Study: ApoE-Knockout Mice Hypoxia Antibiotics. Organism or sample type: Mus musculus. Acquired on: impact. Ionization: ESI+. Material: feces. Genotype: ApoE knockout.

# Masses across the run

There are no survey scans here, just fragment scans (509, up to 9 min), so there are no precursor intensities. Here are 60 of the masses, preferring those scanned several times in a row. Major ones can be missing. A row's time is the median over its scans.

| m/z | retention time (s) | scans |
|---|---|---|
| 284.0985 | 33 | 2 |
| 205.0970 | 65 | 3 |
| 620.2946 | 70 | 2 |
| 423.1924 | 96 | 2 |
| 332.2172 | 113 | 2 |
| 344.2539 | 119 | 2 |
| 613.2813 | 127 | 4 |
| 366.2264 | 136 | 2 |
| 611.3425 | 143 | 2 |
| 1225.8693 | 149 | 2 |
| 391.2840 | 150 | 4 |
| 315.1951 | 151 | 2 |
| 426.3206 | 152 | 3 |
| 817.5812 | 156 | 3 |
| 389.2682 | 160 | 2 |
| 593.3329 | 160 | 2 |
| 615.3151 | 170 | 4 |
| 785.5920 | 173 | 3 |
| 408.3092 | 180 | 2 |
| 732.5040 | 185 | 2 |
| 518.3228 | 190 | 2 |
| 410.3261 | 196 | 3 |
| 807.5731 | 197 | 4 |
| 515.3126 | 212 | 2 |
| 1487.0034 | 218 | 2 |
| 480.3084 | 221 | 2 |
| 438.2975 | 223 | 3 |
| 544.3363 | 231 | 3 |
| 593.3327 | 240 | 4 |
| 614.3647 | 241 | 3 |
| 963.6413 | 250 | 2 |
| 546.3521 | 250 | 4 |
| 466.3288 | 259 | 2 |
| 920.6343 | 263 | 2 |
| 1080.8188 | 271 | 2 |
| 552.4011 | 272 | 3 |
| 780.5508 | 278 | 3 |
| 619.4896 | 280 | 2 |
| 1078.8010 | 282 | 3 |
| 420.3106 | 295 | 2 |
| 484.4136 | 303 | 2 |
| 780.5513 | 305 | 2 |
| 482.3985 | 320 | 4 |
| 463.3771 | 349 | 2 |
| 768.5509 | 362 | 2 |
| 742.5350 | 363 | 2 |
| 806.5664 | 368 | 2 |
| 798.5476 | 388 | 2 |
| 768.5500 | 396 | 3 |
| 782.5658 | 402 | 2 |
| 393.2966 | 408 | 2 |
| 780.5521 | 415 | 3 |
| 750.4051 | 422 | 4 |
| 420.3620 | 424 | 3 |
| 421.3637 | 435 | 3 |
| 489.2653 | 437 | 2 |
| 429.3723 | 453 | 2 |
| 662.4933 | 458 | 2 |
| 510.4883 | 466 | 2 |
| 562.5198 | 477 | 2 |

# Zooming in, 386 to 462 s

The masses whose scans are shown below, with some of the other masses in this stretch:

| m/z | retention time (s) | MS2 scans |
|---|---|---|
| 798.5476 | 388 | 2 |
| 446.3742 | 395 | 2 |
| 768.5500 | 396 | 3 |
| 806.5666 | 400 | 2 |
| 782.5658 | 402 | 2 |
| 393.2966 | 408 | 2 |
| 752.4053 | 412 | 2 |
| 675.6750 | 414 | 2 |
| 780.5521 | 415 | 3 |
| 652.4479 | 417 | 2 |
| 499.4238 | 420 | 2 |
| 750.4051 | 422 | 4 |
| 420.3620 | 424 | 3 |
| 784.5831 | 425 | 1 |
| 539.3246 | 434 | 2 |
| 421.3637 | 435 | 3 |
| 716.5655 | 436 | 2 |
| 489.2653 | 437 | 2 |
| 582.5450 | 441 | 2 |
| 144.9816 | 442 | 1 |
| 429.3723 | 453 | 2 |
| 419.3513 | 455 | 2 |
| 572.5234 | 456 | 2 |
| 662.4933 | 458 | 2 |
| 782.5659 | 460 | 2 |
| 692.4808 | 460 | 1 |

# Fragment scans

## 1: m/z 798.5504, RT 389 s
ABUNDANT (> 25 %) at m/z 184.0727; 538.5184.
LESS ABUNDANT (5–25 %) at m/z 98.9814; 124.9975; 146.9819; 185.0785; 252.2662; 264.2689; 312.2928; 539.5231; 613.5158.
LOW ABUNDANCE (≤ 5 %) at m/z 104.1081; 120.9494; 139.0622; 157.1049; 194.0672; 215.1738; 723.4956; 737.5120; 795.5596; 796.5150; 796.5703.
A weak lead: PI-Cer 34:0;O3, C40H80NO12P, [M+H]+. This scan alone may not settle the call. (p = 0.67).
Annotated peaks: 184.0727: C5H15NO4P+ | 538.5184: C34H68NO3+

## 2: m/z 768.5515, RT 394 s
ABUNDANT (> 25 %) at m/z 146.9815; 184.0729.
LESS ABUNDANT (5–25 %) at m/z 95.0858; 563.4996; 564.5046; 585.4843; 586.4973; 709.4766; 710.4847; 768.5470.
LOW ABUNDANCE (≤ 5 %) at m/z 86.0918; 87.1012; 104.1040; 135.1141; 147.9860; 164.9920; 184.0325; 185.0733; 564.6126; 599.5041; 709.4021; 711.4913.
Best ion formula, uncertain: C43H79NO8P+. (p = 0.52). Likely class: Glycerophospholipids.
Annotated peaks: 95.0858: C7H11+ | 184.0729: C5H15NO4P+ | 563.4996: C36H67O4+ | 585.4843: C38H65O4+ | 586.4973: C41H64NO+ | 709.4766: C40H70O8P+ loss of C3H9N | 768.5470: precursor

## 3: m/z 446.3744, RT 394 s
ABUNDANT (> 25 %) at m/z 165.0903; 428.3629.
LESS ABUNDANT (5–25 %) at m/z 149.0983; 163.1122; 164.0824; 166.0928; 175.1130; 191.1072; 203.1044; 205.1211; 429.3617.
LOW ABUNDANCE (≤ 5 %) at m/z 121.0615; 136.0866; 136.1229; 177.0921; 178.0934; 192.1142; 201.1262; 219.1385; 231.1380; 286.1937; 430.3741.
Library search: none. Tentative formulas, best first: C25H53NO3P+, score 0.36; C27H48N3O2+, score 0.14. Neutral losses: H2O to 428.3629.

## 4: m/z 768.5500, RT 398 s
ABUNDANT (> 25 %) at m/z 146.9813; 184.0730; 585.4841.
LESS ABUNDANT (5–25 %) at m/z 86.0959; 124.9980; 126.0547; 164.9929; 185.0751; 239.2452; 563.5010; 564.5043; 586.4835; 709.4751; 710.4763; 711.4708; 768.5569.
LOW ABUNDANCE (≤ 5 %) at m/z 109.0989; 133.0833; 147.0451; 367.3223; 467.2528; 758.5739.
Best ion formula, uncertain: C43H79NO8P+. (p = 0.52). Likely class: Glycerophospholipids.
Annotated peaks: 86.0959: C5H12N+ | 126.0547: C6H8NO2+ | 184.0730: C5H15NO4P+ | 467.2528: C25H40O6P+ | 563.5010: C36H67O4+ | 585.4841: C38H65O4+ | 709.4751: C40H70O8P+ loss of C3H9N | 768.5569: precursor

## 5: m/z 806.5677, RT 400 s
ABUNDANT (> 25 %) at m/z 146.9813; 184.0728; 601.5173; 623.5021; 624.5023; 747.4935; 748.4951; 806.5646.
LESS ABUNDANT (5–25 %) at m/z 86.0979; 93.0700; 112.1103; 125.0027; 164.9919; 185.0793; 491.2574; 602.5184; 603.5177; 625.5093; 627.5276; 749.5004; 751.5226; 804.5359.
Probably PC 36:3, C44H82NO8P, as [M+Na]+. (p = 0.79).
Annotated peaks: 93.0700: C7H9+ | 146.9813: C2H5NaO4P+ | 164.9919: C2H7NaO5P+ | 185.0793: C9H13O4+ | 601.5173: C39H69O4+ | 623.5021: C41H67O4+ | 627.5276: C39H72NaO4+ | 748.4951: C41H74NaO8P+• | 806.5646: precursor

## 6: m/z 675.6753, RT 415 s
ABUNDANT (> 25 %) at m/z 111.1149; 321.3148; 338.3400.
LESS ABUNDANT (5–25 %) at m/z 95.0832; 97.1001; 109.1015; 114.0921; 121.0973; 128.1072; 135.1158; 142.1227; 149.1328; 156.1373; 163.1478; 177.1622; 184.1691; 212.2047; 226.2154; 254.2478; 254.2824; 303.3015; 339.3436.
A weak lead: FA 22:1 amide, C22H43NO, [2M+H]+. This ion alone may not settle the call. (p = 0.78).
Annotated peaks: 97.1001: C7H13+ | 109.1015: C8H13+ | 121.0973: C4H13N2O2+ | 128.1072: C7H14NO+ | 135.1158: C10H15+ | 142.1227: C8H16NO+ | 149.1328: C11H17+ | 156.1373: C9H18NO+ | 163.1478: C12H19+ | 177.1622: C13H21+ | 184.1691: C11H22NO+ | 226.2154: C14H28NO+ | 254.2478: C16H32NO+ | 254.2824: C17H36N+ | 321.3148: C22H41O+ | 338.3400: C22H44NO+

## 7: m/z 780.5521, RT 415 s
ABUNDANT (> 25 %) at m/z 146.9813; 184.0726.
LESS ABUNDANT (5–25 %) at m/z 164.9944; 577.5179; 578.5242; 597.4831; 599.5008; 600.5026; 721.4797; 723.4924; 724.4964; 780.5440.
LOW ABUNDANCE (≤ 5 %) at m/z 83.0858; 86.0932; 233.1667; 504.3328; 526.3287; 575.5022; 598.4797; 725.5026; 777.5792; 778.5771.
Best ion formula, uncertain: C42H80NNaO8P+. (p = 0.62). Likely class: Glycerophospholipids.
Annotated peaks: 146.9813: C2H5NaO4P+ | 575.5022: C37H67O4+ | 577.5179: C37H69O4+ | 723.4924: C39H73NaO8P+ loss of C3H7N | 780.5440: precursor

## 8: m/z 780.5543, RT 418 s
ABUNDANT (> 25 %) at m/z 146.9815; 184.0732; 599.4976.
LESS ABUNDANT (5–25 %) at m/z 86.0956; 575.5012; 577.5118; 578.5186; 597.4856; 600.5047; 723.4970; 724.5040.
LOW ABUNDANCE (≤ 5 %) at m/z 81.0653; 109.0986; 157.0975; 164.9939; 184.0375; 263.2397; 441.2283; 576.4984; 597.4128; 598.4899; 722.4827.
[M+H]+ of PC 36:5, C44H78NO8P.

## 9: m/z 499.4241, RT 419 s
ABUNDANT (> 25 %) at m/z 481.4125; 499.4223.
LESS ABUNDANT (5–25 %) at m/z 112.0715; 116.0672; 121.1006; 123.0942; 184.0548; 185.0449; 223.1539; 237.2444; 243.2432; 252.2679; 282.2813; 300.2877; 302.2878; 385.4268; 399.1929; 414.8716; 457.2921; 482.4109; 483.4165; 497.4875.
Best ion formula, uncertain: C32H55N2O2+.

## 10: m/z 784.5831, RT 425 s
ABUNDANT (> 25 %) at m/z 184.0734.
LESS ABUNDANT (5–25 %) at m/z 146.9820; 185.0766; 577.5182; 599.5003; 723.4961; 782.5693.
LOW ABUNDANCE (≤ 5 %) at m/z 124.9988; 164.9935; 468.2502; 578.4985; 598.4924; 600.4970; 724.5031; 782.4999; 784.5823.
Likely formula C44H82NO8P ([M+H]+, ion C44H83NO8P+). (p = 0.95). Likely class: Glycerophospholipids.
Annotated peaks: 124.9988: C2H6O4P+ | 184.0734: C5H15NO4P+ | 577.5182: C37H69O4+ | 599.5003: C39H67O4+ | 600.4970: C38H66NO4+ | 784.5823: precursor

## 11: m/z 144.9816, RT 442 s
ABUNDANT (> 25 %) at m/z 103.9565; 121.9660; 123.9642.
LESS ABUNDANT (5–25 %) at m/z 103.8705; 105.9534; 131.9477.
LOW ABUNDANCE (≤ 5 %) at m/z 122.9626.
Likely inorganic or metal-containing ion. (p = 0.80)

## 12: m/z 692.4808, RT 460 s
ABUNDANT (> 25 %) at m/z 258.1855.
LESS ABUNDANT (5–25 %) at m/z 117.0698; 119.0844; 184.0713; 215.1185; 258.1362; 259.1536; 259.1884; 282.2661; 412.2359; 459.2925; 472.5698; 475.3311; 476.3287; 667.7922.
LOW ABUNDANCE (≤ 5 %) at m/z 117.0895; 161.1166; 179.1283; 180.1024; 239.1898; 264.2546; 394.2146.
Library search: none. No formula scored well. Low-mass fragments fit 119.0844 C9H11+, 117.0698 C9H9+.

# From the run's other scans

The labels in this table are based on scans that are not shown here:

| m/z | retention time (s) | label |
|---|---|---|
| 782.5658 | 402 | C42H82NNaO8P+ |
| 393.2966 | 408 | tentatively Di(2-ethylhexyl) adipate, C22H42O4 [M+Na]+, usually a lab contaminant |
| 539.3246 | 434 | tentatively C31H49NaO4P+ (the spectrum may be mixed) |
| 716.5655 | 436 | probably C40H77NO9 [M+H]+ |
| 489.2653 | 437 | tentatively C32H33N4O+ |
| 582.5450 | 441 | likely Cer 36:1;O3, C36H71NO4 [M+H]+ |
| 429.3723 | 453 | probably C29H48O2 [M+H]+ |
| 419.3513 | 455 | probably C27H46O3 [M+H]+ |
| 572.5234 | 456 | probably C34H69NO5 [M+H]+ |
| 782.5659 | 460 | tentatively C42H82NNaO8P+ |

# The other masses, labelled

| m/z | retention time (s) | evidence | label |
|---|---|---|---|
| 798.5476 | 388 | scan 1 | tentatively PI-Cer 34:0;O3, C40H80NO12P [M+H]+ |
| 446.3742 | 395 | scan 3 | unknown |
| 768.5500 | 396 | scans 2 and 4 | tentatively C43H79NO8P+ |
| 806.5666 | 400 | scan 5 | likely PC 36:3, C44H82NO8P [M+Na]+ |
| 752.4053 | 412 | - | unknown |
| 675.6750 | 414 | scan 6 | tentatively FA 22:1 amide, C22H43NO [2M+H]+, usually a lab contaminant |
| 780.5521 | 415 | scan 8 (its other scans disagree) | likely PC 36:5, C44H78NO8P [M+H]+ |
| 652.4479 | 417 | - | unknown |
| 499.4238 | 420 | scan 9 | tentatively C32H55N2O2+ |
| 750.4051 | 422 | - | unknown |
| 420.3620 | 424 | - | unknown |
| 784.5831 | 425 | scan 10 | probably C44H82NO8P [M+H]+ |
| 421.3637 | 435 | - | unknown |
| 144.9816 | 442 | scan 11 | probably an inorganic or metal-containing ion |
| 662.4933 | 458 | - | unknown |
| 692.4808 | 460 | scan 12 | unknown |